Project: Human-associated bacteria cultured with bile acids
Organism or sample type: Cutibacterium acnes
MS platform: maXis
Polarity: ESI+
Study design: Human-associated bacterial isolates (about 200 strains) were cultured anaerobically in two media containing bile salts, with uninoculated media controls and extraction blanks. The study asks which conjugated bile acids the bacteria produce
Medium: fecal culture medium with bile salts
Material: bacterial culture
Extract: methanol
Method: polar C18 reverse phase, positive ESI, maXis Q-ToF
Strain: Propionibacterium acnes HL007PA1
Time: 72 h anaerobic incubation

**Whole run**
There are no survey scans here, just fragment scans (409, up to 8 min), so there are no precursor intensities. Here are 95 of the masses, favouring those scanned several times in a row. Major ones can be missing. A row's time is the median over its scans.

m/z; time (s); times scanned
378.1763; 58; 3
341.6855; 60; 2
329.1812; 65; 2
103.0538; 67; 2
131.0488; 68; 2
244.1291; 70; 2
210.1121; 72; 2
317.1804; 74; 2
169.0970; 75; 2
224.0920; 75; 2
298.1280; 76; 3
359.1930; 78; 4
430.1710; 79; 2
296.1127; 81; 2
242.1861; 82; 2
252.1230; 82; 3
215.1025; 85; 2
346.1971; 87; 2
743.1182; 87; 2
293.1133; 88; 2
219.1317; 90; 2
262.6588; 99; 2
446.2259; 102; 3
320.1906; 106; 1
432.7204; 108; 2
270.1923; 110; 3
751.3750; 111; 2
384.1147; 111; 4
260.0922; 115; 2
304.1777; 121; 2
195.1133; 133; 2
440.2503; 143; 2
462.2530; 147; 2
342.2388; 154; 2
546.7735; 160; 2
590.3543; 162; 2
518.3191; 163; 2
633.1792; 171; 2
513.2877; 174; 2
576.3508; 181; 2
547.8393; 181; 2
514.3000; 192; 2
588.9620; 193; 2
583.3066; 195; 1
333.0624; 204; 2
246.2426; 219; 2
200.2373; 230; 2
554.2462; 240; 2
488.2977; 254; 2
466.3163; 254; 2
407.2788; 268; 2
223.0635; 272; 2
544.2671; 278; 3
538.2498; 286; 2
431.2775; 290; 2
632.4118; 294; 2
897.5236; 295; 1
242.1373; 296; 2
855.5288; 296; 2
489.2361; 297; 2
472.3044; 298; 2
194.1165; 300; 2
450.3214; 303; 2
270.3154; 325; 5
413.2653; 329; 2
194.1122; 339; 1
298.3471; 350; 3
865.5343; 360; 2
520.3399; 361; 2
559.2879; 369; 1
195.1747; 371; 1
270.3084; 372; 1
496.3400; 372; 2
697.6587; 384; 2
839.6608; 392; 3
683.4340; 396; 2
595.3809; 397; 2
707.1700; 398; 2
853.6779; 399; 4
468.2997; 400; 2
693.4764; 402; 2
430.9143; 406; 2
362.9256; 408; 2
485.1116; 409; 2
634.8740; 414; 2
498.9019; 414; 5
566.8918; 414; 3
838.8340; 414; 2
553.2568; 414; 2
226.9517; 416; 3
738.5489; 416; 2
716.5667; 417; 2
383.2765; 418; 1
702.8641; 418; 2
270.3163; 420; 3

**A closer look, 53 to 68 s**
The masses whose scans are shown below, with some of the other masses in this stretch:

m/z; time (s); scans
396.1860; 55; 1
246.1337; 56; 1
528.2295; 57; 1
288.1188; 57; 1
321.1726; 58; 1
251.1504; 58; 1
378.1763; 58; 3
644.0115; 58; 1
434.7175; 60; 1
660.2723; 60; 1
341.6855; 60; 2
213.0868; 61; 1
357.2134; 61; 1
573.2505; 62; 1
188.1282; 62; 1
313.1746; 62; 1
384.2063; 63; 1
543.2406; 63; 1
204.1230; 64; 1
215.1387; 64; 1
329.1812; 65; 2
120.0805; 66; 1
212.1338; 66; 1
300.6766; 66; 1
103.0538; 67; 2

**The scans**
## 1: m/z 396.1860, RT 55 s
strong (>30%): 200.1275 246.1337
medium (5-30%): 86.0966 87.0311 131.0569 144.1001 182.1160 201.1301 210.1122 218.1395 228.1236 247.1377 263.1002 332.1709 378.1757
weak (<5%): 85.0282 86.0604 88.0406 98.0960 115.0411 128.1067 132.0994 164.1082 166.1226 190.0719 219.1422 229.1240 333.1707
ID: C16H30NO10+; most likely C16H29NO10 as [M+H]+. No structure assigned. (p = 0.81).
Peak assignments:
  378.1757 = C16H28NO9+
  332.1709 = C15H26NO7+
  246.1337 = C11H20NO5+
  228.1236 = C11H18NO4+
  218.1395 = C10H20NO4+
  210.1122 = C11H16NO3+
  200.1275 = C10H18NO3+
  86.0966 = C5H12N+

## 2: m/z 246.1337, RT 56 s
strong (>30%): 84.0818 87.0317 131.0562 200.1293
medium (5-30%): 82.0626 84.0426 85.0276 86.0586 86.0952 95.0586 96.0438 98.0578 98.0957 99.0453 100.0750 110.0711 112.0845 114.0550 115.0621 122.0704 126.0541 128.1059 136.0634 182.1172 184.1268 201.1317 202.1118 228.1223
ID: Composition C11H20NO5+; not identified further. This scan alone may not settle the call.

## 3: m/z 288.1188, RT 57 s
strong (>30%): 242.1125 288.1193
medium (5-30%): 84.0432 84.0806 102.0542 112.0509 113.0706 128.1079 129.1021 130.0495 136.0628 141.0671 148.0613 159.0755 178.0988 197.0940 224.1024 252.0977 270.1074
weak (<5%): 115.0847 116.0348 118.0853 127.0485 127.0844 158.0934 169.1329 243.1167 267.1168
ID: C11H18N3O6+; most likely C11H17N3O6 as [M+H]+. No structure assigned. (p = 0.74).
Structure candidates for C11H17N3O6 [M+H]+, most likely first:
  2-[(2-oxopiperidin-3-yl)carbamoylamino]pentanedioic acid, O=C(O)CCC(NC(=O)NC1CCCNC1=O)C(=O)O: 0.32
  other: 0.68
Peak assignments:
  288.1193 = C11H18N3O6+ precursor
  270.1074 = C11H16N3O5+
  252.0977 = C11H14N3O4+
  242.1125 = C10H16N3O4+
  224.1024 = C10H14N3O3+
  169.1329 = C9H17N2O+
  159.0755 = C6H11N2O3+
  148.0613 = C5H10NO4+
  136.0628 = C7H8N2O+•
  130.0495 = C5H8NO3+
  129.1021 = C6H13N2O+
  128.1079 = C7H14NO+
  118.0853 = C5H12NO2+
  116.0348 = C4H6NO3+
  113.0706 = C5H9N2O+
  112.0509 = C4H6N3O+
  102.0542 = C4H8NO2+
  84.0806 = C5H10N+

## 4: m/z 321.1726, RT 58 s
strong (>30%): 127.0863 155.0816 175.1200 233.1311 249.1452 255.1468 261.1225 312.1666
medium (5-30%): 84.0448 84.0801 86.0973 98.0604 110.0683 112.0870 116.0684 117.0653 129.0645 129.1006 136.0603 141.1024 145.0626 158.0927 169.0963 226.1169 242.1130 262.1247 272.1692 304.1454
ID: Precursor loses NH3 to 304.1454. Fragments with one fitting formula: 141.1024 C7H13N2O+, 117.0653 C4H9N2O2+, 98.0604 C5H8NO+, 86.0973 C5H12N+, 84.0801 C5H10N+, 84.0448 C4H6NO+. Possible markers: 86.0973 (leucine or isoleucine immonium), 84.0801 (lysine or pipecolate immonium).

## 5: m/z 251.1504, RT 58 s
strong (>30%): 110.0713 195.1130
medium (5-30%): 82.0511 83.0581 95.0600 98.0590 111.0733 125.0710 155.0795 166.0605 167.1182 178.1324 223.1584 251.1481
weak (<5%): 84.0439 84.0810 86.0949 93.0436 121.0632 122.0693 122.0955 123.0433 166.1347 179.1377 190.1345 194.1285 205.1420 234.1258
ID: C12H19N4O2+; most likely C12H18N4O2 as [M+H]+. No structure assigned. (p = 0.83). Class: Carboxylic acids and derivatives.
Structure candidates for C12H18N4O2 [M+H]+, most likely first:
  Cyclo(histidyl-leucyl), CC(C)CC1NC(=O)C(Cc2cnc[nH]2)NC1=O: 0.37
  other: 0.63
Peak assignments:
  251.1481 = C12H19N4O2+ precursor
  195.1130 = C10H15N2O2+
  167.1182 = C9H15N2O+
  166.1347 = C9H16N3+
  166.0605 = C7H8N3O2+
  125.0710 = C6H9N2O+
  110.0713 = C5H8N3+
  95.0600 = C5H7N2+
  84.0810 = C5H10N+

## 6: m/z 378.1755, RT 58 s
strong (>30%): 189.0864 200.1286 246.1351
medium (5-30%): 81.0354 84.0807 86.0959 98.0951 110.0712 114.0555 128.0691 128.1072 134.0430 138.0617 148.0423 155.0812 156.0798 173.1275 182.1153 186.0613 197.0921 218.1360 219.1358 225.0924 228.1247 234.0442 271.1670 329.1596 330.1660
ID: Appears at about the same time as scan 1, and the two masses fit one molecule, C16H29NO10, as [M+H]+ there and [M+H-H2O]+ here. So this ion is probably C16H28NO9+.
Peak assignments:
  246.1351 = C11H20NO5+
  200.1286 = C10H18NO3+
  186.0613 = C4H12NO7+
  156.0798 = C11H10N+
  128.1072 = C7H14NO+
  114.0555 = C5H8NO2+
  86.0959 = C5H12N+
  84.0807 = C5H10N+

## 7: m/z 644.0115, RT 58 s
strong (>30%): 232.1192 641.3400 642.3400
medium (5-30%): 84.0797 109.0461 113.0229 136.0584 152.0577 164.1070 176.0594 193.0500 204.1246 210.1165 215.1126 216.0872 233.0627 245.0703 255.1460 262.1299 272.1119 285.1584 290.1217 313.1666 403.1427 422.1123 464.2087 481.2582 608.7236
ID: Fragments with one fitting formula: 113.0229 C5H5O3+.

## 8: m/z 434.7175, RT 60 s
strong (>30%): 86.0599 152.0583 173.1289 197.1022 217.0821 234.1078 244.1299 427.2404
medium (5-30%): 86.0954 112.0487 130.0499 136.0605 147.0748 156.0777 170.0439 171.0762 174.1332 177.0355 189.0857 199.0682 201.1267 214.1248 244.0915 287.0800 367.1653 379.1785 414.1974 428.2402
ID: Fragments with one fitting formula: 171.0762 C7H11N2O3+, 130.0499 C5H8NO3+, 86.0599 C4H8NO+.

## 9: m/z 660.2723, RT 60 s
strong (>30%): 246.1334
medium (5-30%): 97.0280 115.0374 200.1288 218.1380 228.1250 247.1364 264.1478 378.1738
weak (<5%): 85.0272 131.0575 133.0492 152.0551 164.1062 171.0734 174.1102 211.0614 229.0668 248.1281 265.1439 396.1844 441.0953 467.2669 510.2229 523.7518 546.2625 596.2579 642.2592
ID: No annotation.

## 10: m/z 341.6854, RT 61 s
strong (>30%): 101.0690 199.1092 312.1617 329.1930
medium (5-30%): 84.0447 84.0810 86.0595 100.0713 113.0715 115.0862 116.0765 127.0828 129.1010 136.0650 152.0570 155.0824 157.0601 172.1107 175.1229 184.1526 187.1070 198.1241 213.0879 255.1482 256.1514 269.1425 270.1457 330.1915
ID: Fragments with one fitting formula: 115.0862 C5H11N2O+, 113.0715 C5H9N2O+, 86.0595 C4H8NO+, 84.0810 C5H10N+, 84.0447 C4H6NO+. Possible markers: 84.0810 (lysine or pipecolate immonium), 84.0447 (glutamate or glutamine fragment).

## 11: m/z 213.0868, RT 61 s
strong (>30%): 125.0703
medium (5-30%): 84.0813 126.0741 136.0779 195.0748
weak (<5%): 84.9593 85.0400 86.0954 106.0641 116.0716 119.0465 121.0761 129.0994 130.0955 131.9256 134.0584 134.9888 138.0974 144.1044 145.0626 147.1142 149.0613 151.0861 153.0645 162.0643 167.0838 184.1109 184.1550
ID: C9H13N2O4+; most likely C9H12N2O4 as [M+H]+. No structure assigned. (p = 0.77).
Structure candidates for C9H12N2O4 [M+H]+, most likely first:
  O=C(O)CC1NC(=O)C2CCCN2C1=O: 0.20
  other: 0.80
Peak assignments:
  125.0703 = C6H9N2O+
  84.0813 = C5H10N+

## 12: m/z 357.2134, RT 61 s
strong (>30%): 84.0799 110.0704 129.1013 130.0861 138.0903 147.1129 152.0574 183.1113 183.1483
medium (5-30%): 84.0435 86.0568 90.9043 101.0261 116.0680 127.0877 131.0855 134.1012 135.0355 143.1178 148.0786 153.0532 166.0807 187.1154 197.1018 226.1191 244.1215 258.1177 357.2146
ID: Best ion formula, uncertain: C16H29N4O5+. This scan alone may not settle the call. (p = 0.75).
Peak assignments:
  357.2146 = C16H29N4O5+ precursor
  244.1215 = C14H16N2O2+•
  226.1191 = C10H16N3O3+
  183.1483 = C10H19N2O+
  153.0532 = C6H7N3O2+•
  152.0574 = C7H8N2O2+•
  147.1129 = C6H15N2O2+
  143.1178 = C7H15N2O+
  131.0855 = C10H11+
  130.0861 = C6H12NO2+
  129.1013 = C6H13N2O+
  110.0704 = C5H8N3+
  84.0799 = C5H10N+
  84.0435 = C4H6NO+

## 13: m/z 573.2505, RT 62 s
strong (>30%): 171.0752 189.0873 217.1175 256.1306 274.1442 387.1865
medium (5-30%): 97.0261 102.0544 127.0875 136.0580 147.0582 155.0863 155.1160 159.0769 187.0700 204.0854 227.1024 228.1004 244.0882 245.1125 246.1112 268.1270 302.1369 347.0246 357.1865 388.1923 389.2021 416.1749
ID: C23H37N6O11+; most likely C23H36N6O11 as [M+H]+. No structure assigned. (p = 0.90). Class: Carboxylic acids and derivatives. This scan alone may not settle the call.
Structure candidates for C23H36N6O11 [M+H]+, most likely first:
  CC(O)C(NC(=O)C1CCCN1C(=O)CNC(=O)C1CC(O)CN1C(=O)C(CCC(=O)O)NC(=O)CN)C(=O)O (in silico): 0.13
  other: 0.87
Peak assignments:
  347.0246 = C10H9N3O11+•
  274.1442 = C16H20NO3+
  245.1125 = C10H17N2O5+
  227.1024 = C10H15N2O4+
  217.1175 = C9H17N2O4+
  187.0700 = C5H9N5O3+•
  171.0752 = C5H9N5O2+•
  159.0769 = C6H11N2O3+
  155.0863 = C12H11+
  127.0875 = C6H11N2O+
  102.0544 = C4H8NO2+

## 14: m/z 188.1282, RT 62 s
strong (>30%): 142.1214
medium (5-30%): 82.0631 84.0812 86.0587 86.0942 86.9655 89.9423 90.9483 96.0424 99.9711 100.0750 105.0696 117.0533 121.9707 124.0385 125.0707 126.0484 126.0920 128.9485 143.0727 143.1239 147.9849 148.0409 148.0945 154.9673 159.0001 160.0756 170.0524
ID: Composition C9H18NO3+; not identified further.

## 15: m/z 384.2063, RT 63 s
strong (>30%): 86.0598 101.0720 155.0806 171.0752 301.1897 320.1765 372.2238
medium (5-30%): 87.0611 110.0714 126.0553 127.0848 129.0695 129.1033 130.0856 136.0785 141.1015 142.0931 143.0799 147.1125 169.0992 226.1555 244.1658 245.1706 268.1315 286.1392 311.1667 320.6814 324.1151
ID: Fragments with one fitting formula: 147.1125 C6H15N2O2+, 129.0695 C10H9+, 126.0553 C6H8NO2+, 86.0598 C4H8NO+.

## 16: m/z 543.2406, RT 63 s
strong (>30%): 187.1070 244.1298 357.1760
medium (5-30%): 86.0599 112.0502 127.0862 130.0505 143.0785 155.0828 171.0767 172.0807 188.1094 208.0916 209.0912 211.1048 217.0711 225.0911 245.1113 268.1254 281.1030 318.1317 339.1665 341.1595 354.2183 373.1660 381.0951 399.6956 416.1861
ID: C22H35N6O10+; most likely C22H34N6O10 as [M+H]+. No structure assigned. This scan alone may not settle the call. (p = 0.86).
Peak assignments:
  354.2183 = C21H28N3O2+
  341.1595 = C17H25O7+
  268.1254 = C7H18N5O6+
  245.1113 = C8H15N5O4+•
  244.1298 = C10H18N3O4+
  225.0911 = C15H13O2+
  209.0912 = C10H13N2O3+
  187.1070 = C8H15N2O3+
  171.0767 = C7H11N2O3+
  130.0505 = C5H8NO3+
  127.0862 = C6H11N2O+
  112.0502 = C4H6N3O+
  86.0599 = C4H8NO+

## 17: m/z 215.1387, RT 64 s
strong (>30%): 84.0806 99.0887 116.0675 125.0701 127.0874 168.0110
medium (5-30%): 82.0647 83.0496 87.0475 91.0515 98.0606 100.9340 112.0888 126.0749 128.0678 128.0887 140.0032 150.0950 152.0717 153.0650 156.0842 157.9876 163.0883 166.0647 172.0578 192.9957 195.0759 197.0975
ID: Best ion formula, uncertain: C10H19N2O3+.

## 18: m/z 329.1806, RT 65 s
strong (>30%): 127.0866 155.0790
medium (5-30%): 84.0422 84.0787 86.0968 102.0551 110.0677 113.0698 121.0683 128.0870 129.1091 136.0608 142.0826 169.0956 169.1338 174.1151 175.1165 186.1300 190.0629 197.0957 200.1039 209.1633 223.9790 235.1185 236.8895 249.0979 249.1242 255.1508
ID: Best ion formula, uncertain: C14H25N4O5+. This scan alone may not settle the call. (p = 0.87).
Peak assignments:
  249.1242 = C13H17N2O3+
  249.0979 = C11H13N4O3+
  235.1185 = C11H15N4O2+
  190.0629 = C11H10O3+•
  169.1338 = C9H17N2O+
  136.0608 = C4H10NO4+
  127.0866 = C6H11N2O+
  102.0551 = C4H8NO2+
  86.0968 = C5H12N+

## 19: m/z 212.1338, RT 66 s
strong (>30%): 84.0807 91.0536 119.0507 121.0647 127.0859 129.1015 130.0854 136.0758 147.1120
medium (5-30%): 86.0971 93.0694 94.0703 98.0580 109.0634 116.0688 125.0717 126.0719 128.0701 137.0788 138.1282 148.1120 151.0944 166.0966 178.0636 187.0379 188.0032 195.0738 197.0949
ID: Fragments with one fitting formula: 138.1282 C9H16N+.

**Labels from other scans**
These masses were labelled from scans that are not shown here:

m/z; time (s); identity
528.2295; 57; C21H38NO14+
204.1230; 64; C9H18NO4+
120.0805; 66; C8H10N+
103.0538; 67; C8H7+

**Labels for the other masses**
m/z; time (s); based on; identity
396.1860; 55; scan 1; probably C16H29NO10 [M+H]+
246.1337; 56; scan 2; probably C11H20NO5+
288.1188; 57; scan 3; probably C11H17N3O6 [M+H]+
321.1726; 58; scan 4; unlabelled
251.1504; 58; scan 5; probably C12H18N4O2 [M+H]+
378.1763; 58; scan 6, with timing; probably [M+H-H2O]+ of the molecule that gives 396.1860 (C16H29NO10)
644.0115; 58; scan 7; unlabelled
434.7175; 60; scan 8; unlabelled
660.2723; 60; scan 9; unlabelled
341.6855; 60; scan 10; unlabelled
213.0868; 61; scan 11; probably C9H12N2O4 [M+H]+
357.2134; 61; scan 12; tentatively C16H29N4O5+
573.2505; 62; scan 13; probably C23H36N6O11 [M+H]+
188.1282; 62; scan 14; probably C9H18NO3+
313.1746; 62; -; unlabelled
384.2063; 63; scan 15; unlabelled
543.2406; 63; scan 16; probably C22H34N6O10 [M+H]+
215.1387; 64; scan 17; tentatively C10H19N2O3+
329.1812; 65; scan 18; tentatively C14H25N4O5+
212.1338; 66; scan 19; unlabelled
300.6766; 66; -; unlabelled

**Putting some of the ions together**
- At 55 s, 2 masses probably come from one molecule, C16H29NO10: 396.1860 [M+H]+ and 378.1763 [M+H-H2O]+.